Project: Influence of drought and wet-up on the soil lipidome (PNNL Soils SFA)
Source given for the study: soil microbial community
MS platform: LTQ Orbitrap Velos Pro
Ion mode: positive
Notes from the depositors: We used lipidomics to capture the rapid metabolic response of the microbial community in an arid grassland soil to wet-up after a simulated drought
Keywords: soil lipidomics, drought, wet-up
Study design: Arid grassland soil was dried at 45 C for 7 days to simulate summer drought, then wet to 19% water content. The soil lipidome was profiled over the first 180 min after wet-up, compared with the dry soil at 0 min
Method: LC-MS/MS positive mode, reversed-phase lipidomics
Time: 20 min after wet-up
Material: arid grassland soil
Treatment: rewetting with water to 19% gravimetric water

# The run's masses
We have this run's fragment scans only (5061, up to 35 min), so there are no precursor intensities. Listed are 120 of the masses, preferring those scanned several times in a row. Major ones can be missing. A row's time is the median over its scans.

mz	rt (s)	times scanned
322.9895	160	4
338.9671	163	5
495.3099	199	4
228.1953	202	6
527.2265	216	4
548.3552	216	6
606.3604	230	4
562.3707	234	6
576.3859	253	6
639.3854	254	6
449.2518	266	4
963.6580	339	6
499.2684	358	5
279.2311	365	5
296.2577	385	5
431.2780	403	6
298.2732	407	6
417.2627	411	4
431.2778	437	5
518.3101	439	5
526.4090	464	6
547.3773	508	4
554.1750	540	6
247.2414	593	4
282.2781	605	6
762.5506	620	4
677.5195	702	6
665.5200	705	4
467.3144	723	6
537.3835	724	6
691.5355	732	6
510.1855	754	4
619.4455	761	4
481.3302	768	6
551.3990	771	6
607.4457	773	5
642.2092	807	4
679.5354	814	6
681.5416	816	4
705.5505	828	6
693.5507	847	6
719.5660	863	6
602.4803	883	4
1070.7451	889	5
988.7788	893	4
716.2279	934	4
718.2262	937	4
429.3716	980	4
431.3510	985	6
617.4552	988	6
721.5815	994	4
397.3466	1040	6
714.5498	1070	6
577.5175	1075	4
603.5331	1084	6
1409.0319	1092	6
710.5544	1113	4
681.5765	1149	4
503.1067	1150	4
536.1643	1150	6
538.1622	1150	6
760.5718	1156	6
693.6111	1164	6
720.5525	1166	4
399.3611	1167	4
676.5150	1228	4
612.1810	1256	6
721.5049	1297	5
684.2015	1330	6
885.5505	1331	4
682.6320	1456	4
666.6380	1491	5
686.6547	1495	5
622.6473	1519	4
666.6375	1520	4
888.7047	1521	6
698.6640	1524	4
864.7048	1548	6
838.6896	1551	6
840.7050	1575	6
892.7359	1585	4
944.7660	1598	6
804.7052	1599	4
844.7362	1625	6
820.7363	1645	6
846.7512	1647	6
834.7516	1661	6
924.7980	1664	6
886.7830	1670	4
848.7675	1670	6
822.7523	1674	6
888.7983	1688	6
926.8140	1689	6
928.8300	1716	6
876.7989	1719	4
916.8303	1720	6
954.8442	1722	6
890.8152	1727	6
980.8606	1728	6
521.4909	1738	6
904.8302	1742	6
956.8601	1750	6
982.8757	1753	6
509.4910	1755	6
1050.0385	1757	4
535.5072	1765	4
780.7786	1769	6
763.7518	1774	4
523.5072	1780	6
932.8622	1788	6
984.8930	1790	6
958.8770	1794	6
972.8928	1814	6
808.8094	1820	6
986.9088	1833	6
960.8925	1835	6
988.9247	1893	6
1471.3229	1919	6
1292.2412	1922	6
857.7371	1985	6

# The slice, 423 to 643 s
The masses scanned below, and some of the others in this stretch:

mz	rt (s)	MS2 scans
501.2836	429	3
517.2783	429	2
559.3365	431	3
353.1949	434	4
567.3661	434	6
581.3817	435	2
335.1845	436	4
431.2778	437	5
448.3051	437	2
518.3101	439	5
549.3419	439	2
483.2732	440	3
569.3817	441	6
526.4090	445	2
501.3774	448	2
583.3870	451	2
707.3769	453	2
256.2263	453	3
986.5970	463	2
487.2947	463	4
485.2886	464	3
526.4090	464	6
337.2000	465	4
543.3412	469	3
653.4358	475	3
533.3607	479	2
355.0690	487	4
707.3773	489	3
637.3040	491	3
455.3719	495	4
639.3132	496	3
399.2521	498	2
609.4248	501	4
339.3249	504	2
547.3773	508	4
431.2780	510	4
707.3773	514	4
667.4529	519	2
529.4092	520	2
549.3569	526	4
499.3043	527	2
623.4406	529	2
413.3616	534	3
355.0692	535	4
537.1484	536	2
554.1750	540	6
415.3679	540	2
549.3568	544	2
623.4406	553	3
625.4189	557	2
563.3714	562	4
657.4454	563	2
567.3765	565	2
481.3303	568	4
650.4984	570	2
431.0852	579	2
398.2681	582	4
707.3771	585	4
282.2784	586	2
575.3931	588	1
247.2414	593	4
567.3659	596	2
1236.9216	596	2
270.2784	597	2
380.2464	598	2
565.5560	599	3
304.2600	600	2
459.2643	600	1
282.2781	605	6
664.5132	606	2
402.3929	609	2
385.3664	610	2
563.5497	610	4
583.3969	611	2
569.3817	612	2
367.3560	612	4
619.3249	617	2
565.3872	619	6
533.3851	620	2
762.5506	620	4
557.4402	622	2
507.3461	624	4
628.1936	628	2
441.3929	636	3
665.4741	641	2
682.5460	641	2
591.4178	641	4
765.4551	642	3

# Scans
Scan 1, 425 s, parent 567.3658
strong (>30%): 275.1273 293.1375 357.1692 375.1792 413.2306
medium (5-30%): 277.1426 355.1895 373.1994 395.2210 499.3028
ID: Likely formula C35H50O6 ([M+H]+, ion C35H51O6+).
Peaks: 499.3028 C30H43O6+ (loss of C5H8); 413.2306 C25H33O5+; 395.2210 C25H31O4+; 375.1792 C21H27O6+; 373.1994 C22H29O5+; 357.1692 C21H25O5+; 355.1895 C22H27O4+; 293.1375 C16H21O5+; 277.1426 C16H21O4+; 275.1273 C16H19O4+

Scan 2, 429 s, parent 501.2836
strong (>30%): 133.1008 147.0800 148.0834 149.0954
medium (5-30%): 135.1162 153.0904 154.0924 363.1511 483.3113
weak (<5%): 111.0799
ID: Likely formula C29H40O7 ([M+H]+, ion C29H41O7+).
Peaks: 153.0904 C9H13O2+; 149.0954 C10H13O+; 147.0800 C10H11O+; 135.1162 C10H15+; 133.1008 C10H13+; 111.0799 C7H11O+

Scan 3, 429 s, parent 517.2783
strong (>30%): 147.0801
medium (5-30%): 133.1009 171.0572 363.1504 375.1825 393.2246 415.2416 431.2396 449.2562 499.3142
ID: Best ion formula, uncertain: C29H41O8+.
Peaks: 393.2246 C22H33O6+; 147.0801 C10H11O+; 133.1009 C10H13+

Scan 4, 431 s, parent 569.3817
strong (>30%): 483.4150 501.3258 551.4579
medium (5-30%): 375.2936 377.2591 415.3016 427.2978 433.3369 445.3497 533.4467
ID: Composition C35H53O6+; not identified further. A better scan would help confirm this. Much of the strong signal is not assigned to this ion.

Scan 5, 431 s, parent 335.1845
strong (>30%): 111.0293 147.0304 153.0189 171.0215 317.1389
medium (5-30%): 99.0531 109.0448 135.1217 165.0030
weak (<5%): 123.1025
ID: Composition C19H27O5+; not identified further. This ion alone may not settle the call.

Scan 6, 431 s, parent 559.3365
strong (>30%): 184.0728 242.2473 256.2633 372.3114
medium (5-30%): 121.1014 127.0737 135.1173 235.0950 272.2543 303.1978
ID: By mass alone: 121.1014 C9H13+.

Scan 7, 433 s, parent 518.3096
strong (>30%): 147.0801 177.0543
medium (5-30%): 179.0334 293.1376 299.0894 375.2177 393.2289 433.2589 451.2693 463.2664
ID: Best ion formula, uncertain: C29H44NO7+. This ion alone may not settle the call.
Peaks: 463.2664 C26H39O7+ (loss of C3H5N); 451.2693 C25H39O7+ (loss of C4H5N); 433.2589 C25H37O6+ (loss of C4H7NO); 293.1376 C16H21O5+; 179.0334 C9H7O4+; 177.0543 C10H9O3+; 147.0801 C10H11O+

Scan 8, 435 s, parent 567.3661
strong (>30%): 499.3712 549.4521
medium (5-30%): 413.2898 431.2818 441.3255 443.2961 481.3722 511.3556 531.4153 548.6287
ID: Composition C35H51O6+; not identified further. A better scan would help confirm this. Much of the strong signal is not assigned to this ion.

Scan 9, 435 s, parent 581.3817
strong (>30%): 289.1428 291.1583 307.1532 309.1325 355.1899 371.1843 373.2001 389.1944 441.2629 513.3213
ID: Best ion formula, uncertain: C36H53O6+.
Peaks: 513.3213 C31H45O6+ (loss of C5H8); 441.2629 C27H37O5+; 389.1944 C22H29O6+; 373.2001 C22H29O5+; 371.1843 C22H27O5+; 355.1899 C22H27O4+; 309.1325 C16H21O6+; 307.1532 C17H23O5+; 291.1583 C17H23O4+; 289.1428 C17H21O4+

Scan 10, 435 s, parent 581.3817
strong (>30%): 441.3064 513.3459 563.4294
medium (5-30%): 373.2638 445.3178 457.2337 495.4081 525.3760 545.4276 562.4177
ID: Best ion formula, uncertain: C36H53O6+. A better scan would help confirm this. Much of the strong signal is not assigned to this ion.

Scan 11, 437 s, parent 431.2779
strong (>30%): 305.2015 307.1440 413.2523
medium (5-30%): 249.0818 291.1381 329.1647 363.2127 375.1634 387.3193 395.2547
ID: Composition C26H39O5+; not identified further. A better scan would help confirm this. Much of the strong signal is not assigned to this ion.

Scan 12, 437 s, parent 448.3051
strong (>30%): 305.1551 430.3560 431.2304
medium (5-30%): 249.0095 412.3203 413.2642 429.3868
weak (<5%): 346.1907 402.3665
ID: Best ion formula, uncertain: C26H42NO5+. This ion alone may not settle the call. Much of the strong signal is not assigned to this ion.

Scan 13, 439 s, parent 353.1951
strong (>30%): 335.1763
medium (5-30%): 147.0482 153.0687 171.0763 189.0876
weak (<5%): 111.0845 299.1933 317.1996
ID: Composition C19H29O6+; not identified further. A better scan would help confirm this. Much of the strong signal is not assigned to this ion.

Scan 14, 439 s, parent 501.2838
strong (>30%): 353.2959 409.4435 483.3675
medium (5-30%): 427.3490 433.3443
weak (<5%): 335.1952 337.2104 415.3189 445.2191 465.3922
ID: Best ion formula, uncertain: C29H41O7+. A better scan would help confirm this. Much of the strong signal is not assigned to this ion.

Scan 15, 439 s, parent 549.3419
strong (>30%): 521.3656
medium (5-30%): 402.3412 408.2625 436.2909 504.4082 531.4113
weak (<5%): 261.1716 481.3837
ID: Composition C32H45N4O4+; not identified further. A better scan would help confirm this. Much of the strong signal is not assigned to this ion.

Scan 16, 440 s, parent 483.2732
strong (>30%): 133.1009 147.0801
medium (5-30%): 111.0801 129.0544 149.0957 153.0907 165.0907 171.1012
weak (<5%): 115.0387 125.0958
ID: Best ion formula, uncertain: C29H39O6+.
Peaks: 171.1012 C9H15O3+; 165.0907 C10H13O2+; 153.0907 C9H13O2+; 149.0957 C10H13O+; 147.0801 C10H11O+; 133.1009 C10H13+; 129.0544 C6H9O3+; 115.0387 C5H7O3+; 111.0801 C7H11O+
Candidates for C29H38O6 [M+H]+, with the chance of each: 0.11 C=CCC1OC(c2ccc(CCC)cc2)OC2C(C(O)CO)OC(c3ccc(CCC)cc3)OC12; 0.89 something else

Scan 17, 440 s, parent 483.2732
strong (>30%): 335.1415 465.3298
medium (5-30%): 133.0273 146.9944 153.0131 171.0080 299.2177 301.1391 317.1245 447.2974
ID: Best ion formula, uncertain: C29H39O6+. This ion alone may not settle the call. Much of the strong signal is not assigned to this ion.

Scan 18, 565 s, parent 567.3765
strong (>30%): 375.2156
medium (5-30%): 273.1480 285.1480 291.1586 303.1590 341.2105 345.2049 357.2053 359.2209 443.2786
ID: Ranked ion formulas (unconfirmed): C34H51N2O5+, score 0.13.

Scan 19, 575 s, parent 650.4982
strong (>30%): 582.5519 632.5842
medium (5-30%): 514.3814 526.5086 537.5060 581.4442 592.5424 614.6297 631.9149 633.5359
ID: Reads as inorganic or metal-containing ion.

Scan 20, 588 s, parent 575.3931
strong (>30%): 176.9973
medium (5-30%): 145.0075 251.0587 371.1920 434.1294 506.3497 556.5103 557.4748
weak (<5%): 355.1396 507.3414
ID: Best ion formula, uncertain: C34H55O7+. A better scan would help confirm this. Much of the strong signal is not assigned to this ion.

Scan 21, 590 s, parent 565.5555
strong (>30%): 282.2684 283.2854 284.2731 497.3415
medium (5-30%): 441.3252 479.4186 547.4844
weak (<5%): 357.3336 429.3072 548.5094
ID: Best ion formula, uncertain: C36H71N2O2+. What was isolated is the M+2 isotope of that ion.

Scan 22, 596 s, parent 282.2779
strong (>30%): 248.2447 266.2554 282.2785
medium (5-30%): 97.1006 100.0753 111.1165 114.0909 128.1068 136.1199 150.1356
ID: Composition C18H36NO+; not identified further. Much of the strong signal is not assigned to this ion.

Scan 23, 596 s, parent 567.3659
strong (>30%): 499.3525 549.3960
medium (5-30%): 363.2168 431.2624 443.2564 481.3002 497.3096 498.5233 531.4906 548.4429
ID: Best ion formula, uncertain: C35H51O6+. A better scan would help confirm this. Much of the strong signal is not assigned to this ion.

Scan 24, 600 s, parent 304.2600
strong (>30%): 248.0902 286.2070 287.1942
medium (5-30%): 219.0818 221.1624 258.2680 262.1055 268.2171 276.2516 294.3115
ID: Best ion formula, uncertain: C18H35NNaO+. This ion alone may not settle the call. Much of the strong signal is not assigned to this ion.

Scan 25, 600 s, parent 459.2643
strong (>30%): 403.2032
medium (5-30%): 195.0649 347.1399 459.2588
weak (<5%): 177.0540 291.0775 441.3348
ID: Best ion formula, uncertain: C27H40O4P+.
Peaks: 403.2032 C23H32O4P+ (loss of C4H8); 347.1399 C19H24O4P+

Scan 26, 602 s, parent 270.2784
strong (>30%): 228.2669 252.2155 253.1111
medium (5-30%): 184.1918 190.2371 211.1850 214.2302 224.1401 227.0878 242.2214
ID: Best ion formula, uncertain: C17H36NO+. Much of the strong signal is not assigned to this ion.

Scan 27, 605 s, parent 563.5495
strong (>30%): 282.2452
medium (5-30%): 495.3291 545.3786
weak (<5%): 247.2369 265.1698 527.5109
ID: Best ion formula, uncertain: C36H71N2O2+. A better scan would help confirm this.

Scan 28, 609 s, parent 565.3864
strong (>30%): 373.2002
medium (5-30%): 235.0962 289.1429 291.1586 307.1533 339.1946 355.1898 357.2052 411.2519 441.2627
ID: Best ion formula, uncertain: C36H53O5+. Class: Prenol lipids.
Peaks: 441.2627 C27H37O5+; 411.2519 C26H35O4+; 373.2002 C22H29O5+; 357.2052 C22H29O4+; 355.1898 C22H27O4+; 339.1946 C22H27O3+; 307.1533 C17H23O5+; 291.1586 C17H23O4+; 289.1429 C17H21O4+; 235.0962 C13H15O4+

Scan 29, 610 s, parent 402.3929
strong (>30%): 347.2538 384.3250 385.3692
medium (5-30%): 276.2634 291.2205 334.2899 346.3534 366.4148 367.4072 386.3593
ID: Best ion formula, uncertain: C24H52NO3+. Much of the strong signal is not assigned to this ion.

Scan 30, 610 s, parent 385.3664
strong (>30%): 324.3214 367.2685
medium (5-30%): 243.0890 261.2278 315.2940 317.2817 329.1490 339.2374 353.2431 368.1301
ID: Best ion formula, uncertain: C24H49O3+. This ion alone may not settle the call. Much of the strong signal is not assigned to this ion.

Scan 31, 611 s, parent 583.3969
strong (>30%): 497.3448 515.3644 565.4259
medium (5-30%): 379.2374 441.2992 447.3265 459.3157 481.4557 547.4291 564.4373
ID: Composition C36H55O6+; not identified further. A better scan would help confirm this. Much of the strong signal is not assigned to this ion.

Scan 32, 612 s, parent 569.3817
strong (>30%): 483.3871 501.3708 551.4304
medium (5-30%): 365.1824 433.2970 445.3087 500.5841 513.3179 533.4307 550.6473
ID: Composition C35H53O6+; not identified further. A better scan would help confirm this.

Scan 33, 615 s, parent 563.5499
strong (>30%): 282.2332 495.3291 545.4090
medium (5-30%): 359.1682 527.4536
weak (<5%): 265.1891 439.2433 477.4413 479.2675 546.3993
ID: Best ion formula, uncertain: C36H71N2O2+. A better scan would help confirm this.
Peaks: 282.2332 C21H30+•

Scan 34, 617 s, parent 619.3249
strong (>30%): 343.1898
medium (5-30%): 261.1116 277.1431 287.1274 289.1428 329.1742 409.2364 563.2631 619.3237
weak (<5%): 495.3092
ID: Ranked ion formulas (unconfirmed): C37H47O8+, score 0.69. The first would be C37H46O8 as [M+H]+. If C37H47O8+: peaks explained: 563.2631 C33H39O8+, 495.3092 C31H43O5+, 409.2364 C26H33O4+, 343.1898 C21H27O4+, 329.1742 C20H25O4+, 289.1428 C17H21O4+, 287.1274 C17H19O4+, 277.1431 C16H21O4+, 261.1116 C15H17O4+.

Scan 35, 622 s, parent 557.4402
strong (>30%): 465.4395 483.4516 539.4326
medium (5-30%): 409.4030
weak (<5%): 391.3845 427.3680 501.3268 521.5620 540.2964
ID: Ranked ion formulas (unconfirmed): C33H57N4O3+, score 0.23.

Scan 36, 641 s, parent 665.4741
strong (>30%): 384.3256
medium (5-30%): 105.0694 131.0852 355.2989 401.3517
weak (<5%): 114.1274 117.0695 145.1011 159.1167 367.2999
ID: By mass alone: 131.0852 C10H11+, 105.0694 C8H9+.

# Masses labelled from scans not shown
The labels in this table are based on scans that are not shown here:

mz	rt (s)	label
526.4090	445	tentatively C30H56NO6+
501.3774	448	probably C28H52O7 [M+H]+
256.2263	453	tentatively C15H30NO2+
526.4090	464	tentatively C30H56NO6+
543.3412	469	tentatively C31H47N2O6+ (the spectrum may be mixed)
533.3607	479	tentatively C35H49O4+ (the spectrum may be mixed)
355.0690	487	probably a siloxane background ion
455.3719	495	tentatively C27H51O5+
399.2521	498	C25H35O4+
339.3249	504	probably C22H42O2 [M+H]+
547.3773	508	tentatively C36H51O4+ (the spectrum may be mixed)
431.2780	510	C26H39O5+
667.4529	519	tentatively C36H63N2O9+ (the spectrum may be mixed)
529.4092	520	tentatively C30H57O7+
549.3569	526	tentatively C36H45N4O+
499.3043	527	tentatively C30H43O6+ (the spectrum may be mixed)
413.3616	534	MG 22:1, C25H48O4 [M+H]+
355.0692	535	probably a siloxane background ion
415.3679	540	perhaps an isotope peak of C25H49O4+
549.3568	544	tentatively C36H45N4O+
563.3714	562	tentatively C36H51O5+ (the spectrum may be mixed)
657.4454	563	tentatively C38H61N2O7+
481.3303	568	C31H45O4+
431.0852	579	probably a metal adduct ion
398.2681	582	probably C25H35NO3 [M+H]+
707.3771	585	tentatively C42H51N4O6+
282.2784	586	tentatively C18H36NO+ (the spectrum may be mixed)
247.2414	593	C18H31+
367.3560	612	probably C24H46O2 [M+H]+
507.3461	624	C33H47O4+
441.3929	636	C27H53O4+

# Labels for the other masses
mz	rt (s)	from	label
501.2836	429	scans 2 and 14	probably C29H40O7 [M+H]+
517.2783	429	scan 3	tentatively C29H41O8+
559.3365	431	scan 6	no label
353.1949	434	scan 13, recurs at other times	probably C19H29O6+ (the spectrum may be mixed) (perhaps background, or a peak's tail)
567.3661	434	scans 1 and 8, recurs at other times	probably C35H50O6 [M+H]+ (perhaps background, or a peak's tail)
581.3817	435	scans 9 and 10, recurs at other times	tentatively C36H53O6+ (perhaps background, or a peak's tail)
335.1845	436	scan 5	probably C19H27O5+
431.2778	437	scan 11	probably C26H39O5+ (the spectrum may be mixed)
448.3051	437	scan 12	tentatively C26H42NO5+ (the spectrum may be mixed)
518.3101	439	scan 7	tentatively C29H44NO7+
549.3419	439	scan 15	probably C32H45N4O4+ (the spectrum may be mixed)
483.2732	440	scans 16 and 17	tentatively C29H39O6+
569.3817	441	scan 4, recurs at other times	probably C35H53O6+ (the spectrum may be mixed) (perhaps background, or a peak's tail)
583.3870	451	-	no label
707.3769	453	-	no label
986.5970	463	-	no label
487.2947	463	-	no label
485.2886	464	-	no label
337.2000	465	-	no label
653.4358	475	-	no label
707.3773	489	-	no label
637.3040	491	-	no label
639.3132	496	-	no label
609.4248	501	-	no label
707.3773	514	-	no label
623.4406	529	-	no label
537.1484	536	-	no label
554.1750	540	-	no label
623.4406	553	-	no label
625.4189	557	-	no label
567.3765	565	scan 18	no label
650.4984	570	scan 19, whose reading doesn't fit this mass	no label
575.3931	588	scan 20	tentatively C34H55O7+ (the spectrum may be mixed)
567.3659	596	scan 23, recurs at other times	tentatively C35H51O6+ (the spectrum may be mixed) (perhaps background, or a peak's tail)
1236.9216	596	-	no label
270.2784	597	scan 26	tentatively C17H36NO+ (the spectrum may be mixed)
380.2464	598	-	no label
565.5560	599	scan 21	perhaps an isotope peak of C36H71N2O2+
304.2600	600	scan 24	tentatively C18H35NNaO+ (the spectrum may be mixed)
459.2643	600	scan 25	tentatively C27H40O4P+
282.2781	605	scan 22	probably C18H36NO+ (the spectrum may be mixed)
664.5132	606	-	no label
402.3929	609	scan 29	tentatively C24H52NO3+ (the spectrum may be mixed)
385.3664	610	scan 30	tentatively C24H49O3+ (the spectrum may be mixed)
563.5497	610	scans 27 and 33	tentatively C36H71N2O2+
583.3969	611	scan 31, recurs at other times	probably C36H55O6+ (the spectrum may be mixed) (perhaps background, or a peak's tail)
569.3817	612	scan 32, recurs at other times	probably C35H53O6+ (perhaps background, or a peak's tail)
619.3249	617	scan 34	no label
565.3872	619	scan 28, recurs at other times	tentatively C36H53O5+ (perhaps background, or a peak's tail)
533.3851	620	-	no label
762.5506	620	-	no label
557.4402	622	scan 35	no label
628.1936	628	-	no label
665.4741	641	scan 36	no label
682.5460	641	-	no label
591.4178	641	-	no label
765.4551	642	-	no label